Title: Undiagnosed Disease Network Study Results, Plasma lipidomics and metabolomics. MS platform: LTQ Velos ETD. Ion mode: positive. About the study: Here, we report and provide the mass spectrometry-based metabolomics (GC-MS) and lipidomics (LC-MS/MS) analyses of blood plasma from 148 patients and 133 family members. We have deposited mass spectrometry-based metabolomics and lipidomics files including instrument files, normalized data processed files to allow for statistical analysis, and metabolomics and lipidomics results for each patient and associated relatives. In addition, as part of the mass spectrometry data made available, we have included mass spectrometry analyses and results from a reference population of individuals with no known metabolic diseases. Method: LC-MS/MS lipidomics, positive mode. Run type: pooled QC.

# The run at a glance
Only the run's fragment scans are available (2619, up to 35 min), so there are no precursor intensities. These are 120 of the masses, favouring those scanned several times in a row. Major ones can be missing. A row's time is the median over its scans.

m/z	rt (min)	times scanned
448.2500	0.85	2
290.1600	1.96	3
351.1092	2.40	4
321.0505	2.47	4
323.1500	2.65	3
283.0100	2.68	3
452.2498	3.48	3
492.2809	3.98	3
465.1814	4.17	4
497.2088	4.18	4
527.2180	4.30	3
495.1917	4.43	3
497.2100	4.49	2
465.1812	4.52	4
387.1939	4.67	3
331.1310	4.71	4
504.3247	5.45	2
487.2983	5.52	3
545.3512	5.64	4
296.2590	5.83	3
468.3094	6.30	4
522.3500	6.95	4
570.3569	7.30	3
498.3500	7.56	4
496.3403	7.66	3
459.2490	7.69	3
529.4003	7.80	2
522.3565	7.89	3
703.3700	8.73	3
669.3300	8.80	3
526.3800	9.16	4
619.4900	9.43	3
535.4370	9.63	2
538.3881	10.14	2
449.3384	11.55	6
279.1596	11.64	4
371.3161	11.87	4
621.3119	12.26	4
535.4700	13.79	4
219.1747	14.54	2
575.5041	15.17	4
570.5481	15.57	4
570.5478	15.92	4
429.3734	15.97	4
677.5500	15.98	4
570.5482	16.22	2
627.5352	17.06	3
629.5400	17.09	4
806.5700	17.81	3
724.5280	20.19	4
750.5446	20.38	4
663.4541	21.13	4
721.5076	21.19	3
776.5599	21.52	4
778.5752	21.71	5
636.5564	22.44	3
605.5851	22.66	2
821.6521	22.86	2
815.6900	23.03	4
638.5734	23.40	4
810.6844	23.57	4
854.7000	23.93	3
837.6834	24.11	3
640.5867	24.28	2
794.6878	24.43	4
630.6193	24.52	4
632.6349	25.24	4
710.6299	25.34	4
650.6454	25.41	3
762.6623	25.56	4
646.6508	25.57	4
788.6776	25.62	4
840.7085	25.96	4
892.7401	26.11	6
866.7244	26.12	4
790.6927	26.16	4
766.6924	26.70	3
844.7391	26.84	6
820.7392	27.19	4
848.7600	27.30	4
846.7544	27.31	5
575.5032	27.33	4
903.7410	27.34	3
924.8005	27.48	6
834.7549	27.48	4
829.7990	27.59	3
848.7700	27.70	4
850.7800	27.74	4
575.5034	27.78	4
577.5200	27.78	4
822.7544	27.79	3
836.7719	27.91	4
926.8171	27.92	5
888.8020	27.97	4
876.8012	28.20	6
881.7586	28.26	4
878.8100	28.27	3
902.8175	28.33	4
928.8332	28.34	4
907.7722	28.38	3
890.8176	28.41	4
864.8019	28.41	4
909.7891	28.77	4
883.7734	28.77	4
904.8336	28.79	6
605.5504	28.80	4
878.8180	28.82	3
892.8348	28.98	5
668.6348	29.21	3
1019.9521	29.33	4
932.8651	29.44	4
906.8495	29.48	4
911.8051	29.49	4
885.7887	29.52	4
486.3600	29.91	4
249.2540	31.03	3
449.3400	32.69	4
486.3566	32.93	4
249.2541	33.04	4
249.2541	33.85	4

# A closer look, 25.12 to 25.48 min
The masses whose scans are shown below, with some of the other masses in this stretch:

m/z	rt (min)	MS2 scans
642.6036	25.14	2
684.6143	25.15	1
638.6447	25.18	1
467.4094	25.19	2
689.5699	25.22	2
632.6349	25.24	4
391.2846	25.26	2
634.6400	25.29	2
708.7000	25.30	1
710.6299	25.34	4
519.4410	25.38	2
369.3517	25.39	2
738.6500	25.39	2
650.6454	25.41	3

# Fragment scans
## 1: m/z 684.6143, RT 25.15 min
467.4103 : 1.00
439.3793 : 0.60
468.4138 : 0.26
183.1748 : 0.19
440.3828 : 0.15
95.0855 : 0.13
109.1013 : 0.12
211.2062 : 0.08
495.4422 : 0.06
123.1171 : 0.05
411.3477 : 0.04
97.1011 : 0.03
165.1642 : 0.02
Lipid: TG 38:0 (C41H78O6, [M+NH4]+).
Peaks: 95.0855 = C7H11+; 109.1013 = C8H13+; 123.1171 = C9H15+; 183.1748 = C12H23O+; 211.2062 = C14H27O+; 439.3793 = C27H51O4+; 467.4103 = C29H55O4+; 495.4422 = C31H59O4+

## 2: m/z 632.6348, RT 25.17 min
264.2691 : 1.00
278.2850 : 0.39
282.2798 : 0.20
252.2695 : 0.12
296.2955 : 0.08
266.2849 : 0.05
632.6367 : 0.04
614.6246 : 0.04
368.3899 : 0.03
Level 3: Cer 42:1;O2 | C42H83NO3 | [M+H-H2O]+. Only the total of carbons and double bonds is known.
Peaks: 252.2695 = C17H34N+; 264.2691 = C18H34N+; 266.2849 = C18H36N+; 278.2850 = C19H36N+; 282.2798 = C18H36NO+; 296.2955 = C19H38NO+; 632.6367 = precursor

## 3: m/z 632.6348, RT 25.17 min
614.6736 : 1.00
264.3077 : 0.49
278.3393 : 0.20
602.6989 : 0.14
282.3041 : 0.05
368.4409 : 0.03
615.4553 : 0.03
Reads as inorganic or metal-containing ion.

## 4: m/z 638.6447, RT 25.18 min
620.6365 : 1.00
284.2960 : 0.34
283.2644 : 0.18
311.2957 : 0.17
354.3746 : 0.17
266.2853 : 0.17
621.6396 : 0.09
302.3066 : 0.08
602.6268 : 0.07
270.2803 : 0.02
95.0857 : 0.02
Probably Cer 41:0;O2, C41H83NO3, as [M+H]+.
Peaks: 266.2853 = C18H36N+; 283.2644 = C18H35O2+; 284.2960 = C18H38NO+; 302.3066 = C18H40NO2+; 311.2957 = C20H39O2+; 354.3746 = C23H48NO+; 602.6268 = C41H80NO+ (loss of 2 H2O); 620.6365 = C41H82NO2+ (loss of H2O)

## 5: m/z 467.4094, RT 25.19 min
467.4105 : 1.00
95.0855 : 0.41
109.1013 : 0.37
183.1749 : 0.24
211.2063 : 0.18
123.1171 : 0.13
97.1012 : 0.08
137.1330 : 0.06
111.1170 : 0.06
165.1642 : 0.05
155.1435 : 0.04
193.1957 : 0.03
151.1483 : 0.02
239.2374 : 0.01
Tentative composition C29H55O4+.
Peaks: 95.0855 = C7H11+; 97.1012 = C7H13+; 109.1013 = C8H13+; 111.1170 = C8H15+; 123.1171 = C9H15+; 137.1330 = C10H17+; 151.1483 = C11H19+; 155.1435 = C10H19O+; 165.1642 = C12H21+; 183.1749 = C12H23O+; 193.1957 = C14H25+; 211.2063 = C14H27O+; 467.4105 = precursor

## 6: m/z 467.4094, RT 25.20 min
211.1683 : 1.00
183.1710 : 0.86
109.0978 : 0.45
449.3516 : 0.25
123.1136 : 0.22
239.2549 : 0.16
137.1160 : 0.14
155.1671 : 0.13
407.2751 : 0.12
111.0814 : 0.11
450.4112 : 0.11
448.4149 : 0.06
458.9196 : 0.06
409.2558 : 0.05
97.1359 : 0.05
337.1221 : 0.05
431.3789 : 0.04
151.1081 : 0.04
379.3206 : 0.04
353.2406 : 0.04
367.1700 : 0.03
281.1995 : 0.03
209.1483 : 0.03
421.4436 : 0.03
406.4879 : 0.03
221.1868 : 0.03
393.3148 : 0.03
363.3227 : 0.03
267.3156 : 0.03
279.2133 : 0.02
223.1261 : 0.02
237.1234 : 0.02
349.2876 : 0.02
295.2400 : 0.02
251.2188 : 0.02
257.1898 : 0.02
Tentative composition C29H55O4+. May be an in-source fragment.

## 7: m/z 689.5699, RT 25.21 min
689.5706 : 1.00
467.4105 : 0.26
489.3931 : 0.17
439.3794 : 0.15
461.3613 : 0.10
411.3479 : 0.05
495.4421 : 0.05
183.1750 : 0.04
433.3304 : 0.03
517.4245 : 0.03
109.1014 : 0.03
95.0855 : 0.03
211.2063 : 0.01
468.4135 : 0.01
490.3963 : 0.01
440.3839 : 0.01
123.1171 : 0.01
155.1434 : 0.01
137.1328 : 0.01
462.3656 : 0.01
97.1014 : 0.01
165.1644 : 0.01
Elutes with scan 1, and the two masses fit one molecule, C41H78O6, as [M+NH4]+ there and [M+Na]+ here. That would make the ion C41H78NaO6+.
Peaks: 95.0855 = C7H11+; 109.1014 = C8H13+; 183.1750 = C12H23O+; 211.2063 = C14H27O+; 411.3479 = C25H47O4+; 433.3304 = C25H46NaO4+; 439.3794 = C27H51O4+; 461.3613 = C27H50NaO4+; 489.3931 = C29H54NaO4+; 517.4245 = C31H58NaO4+; 689.5706 = precursor

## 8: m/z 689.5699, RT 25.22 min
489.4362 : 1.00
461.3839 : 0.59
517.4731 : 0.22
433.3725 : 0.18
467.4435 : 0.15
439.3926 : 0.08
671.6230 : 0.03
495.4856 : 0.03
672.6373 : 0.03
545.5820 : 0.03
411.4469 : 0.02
Elutes with scan 1, and together they fit one molecule, C41H78O6, as [M+NH4]+ there and [M+Na]+ here. That would make the ion C41H78NaO6+.

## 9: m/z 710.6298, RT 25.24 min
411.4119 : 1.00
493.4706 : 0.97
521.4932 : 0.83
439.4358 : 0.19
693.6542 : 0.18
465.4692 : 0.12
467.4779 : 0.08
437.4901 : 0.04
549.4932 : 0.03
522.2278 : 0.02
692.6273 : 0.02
Composition C43H84NO6+; not identified further. A better scan would help confirm this.

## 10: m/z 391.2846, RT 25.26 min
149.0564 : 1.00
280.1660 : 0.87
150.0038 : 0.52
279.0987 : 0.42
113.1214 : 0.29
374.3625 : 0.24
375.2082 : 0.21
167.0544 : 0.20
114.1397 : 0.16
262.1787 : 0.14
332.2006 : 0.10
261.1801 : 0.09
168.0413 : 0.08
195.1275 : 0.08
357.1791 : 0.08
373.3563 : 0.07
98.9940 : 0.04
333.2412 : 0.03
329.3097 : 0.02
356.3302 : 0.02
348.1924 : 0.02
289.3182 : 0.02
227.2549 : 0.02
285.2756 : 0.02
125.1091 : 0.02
Tentative composition C24H39O4+. Much of the strong signal is not assigned to this ion.

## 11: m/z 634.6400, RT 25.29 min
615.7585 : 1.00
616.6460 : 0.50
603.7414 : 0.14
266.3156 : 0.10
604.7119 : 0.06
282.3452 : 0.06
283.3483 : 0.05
Tentative composition C42H82NO2+. The selected precursor is its M+2 isotope peak.

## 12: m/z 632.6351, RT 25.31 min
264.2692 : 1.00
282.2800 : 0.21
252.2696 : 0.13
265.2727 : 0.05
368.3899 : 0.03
Cer 18:1;O2/24:0, C42H83NO3, [M+H-H2O]+; ceramide by its class-specific fragments.
Peaks: 252.2696 = C17H34N+; 264.2692 = C18H34N+; 282.2800 = C18H36NO+

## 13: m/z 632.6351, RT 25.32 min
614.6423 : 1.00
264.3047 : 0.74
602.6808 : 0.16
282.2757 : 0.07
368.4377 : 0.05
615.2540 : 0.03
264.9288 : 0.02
Tentative composition C42H82NO2+. A better scan would help confirm this. Much of the strong signal is not assigned to this ion.

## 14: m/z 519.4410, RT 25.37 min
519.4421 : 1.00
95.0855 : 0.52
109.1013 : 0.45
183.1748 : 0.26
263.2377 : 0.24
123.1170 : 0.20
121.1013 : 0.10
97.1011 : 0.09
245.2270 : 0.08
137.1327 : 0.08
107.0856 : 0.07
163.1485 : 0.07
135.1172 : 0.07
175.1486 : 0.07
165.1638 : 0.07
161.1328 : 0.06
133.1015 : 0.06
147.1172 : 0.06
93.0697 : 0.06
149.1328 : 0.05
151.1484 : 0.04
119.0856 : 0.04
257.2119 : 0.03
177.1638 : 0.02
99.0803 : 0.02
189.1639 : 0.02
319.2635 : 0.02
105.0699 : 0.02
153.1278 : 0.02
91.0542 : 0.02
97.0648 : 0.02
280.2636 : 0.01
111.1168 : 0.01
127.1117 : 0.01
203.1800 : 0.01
Composition C33H59O4+; not identified further. Likely class: Glycerolipids.
Peaks: 93.0697 = C7H9+; 95.0855 = C7H11+; 97.1011 = C7H13+; 99.0803 = C6H11O+; 107.0856 = C8H11+; 109.1013 = C8H13+; 119.0856 = C9H11+; 121.1013 = C9H13+; 123.1170 = C9H15+; 133.1015 = C10H13+; 135.1172 = C10H15+; 137.1327 = C10H17+; 147.1172 = C11H15+; 149.1328 = C11H17+; 151.1484 = C11H19+; 161.1328 = C12H17+; 163.1485 = C12H19+; 165.1638 = C12H21+; 175.1486 = C13H19+; 177.1638 = C13H21+; 183.1748 = C12H23O+; 189.1639 = C14H21+; 245.2270 = C18H29+; 257.2119 = C15H29O3+; 263.2377 = C18H31O+; 519.4421 = precursor

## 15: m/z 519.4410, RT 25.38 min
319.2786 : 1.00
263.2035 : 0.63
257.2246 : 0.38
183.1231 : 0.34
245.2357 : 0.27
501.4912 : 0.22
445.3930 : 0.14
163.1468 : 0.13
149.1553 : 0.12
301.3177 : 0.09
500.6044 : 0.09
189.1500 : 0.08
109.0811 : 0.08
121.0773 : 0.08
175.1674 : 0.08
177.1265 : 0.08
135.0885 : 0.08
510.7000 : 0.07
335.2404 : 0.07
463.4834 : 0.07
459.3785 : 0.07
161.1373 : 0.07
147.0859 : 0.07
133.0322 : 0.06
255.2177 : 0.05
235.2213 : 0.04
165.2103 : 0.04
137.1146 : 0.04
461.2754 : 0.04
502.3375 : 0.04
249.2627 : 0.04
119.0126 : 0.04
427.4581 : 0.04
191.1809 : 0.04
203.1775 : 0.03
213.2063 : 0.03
Composition C33H59O4+; not identified further. A better scan would help confirm this.

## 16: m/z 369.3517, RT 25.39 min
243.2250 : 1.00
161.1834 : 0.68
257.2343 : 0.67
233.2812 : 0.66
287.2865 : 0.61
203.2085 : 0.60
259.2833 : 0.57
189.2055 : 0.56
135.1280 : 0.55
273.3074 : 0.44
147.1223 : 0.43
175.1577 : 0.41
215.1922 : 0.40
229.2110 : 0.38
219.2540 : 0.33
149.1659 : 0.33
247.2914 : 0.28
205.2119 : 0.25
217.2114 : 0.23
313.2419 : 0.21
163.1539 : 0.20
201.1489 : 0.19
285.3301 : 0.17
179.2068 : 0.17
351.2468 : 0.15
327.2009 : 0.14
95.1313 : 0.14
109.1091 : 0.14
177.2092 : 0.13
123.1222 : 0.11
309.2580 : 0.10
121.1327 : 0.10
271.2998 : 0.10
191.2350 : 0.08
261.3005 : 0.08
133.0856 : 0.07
Composition C27H45+; not identified further. A better scan would help confirm this. Much of the strong signal is not assigned to this ion.

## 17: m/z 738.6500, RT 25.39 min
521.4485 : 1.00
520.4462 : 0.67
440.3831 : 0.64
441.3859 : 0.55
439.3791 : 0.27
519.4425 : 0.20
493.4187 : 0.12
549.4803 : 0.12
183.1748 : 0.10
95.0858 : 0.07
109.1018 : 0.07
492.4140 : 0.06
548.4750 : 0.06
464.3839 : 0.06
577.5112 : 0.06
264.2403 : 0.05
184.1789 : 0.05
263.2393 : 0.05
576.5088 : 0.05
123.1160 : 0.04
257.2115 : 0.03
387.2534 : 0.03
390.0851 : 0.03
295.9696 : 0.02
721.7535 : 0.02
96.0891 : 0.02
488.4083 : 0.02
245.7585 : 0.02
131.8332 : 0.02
By mass alone: 109.1018 C8H13+, 95.0858 C7H11+.

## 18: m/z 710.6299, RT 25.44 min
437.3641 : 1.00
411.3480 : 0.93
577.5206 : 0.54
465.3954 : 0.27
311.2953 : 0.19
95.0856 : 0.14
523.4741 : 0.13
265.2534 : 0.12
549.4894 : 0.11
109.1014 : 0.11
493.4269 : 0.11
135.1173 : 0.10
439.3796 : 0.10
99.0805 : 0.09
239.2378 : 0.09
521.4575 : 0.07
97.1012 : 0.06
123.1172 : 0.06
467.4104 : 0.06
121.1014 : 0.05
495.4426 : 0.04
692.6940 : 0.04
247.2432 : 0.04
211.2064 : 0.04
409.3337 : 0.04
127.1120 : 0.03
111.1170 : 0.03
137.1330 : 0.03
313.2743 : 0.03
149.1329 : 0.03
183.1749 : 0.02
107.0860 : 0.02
Level 3: TG 40:1 | C43H80O6 | [M+NH4]+.
Peaks: 95.0856 = C7H11+; 97.1012 = C7H13+; 99.0805 = C6H11O+; 109.1014 = C8H13+; 121.1014 = C9H13+; 123.1172 = C9H15+; 135.1173 = C10H15+; 239.2378 = C16H31O+; 265.2534 = C18H33O+; 311.2953 = C20H39O2+; 411.3480 = C25H47O4+; 437.3641 = C27H49O4+; 439.3796 = C27H51O4+; 465.3954 = C29H53O4+; 467.4104 = C29H55O4+; 493.4269 = C31H57O4+; 495.4426 = C31H59O4+; 521.4575 = C33H61O4+; 523.4741 = C33H63O4+; 549.4894 = C35H65O4+; 577.5206 = C37H69O4+

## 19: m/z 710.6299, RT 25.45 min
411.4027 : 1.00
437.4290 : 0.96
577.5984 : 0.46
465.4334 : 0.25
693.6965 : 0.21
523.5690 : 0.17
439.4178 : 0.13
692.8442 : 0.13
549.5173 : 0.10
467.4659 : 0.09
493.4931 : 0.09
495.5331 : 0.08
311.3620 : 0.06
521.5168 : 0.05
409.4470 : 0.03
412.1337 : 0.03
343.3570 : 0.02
Composition C43H84NO6+; not identified further. A better scan would help confirm this.

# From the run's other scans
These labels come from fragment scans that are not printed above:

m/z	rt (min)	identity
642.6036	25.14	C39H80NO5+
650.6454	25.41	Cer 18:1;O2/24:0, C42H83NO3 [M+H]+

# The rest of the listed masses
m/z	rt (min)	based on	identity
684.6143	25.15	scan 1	TG 38:0, C41H78O6 [M+NH4]+
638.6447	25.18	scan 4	likely Cer 41:0;O2, C41H83NO3 [M+H]+
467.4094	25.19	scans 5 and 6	tentatively C29H55O4+
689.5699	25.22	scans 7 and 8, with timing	probably [M+Na]+ of the molecule that gives 684.6143 (TG 38:0)
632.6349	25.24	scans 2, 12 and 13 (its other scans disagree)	Cer 42:1;O2, C42H83NO3 [M+H-H2O]+
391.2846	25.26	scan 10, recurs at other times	tentatively C24H39O4+ (the spectrum may be mixed) (perhaps background, or a peak's tail)
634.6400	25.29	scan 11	perhaps an isotope peak of C42H82NO2+
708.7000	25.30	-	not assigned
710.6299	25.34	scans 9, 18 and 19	TG 40:1, C43H80O6 [M+NH4]+
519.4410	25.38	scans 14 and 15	C33H59O4+
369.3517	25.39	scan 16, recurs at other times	probably C27H45+ (the spectrum may be mixed) (perhaps background, or a peak's tail)
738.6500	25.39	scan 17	not assigned

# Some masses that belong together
- At 25.15 min, 2 masses probably come from one molecule, TG 38:0 (C41H78O6): 684.6143 [M+NH4]+ and 689.5699 [M+Na]+.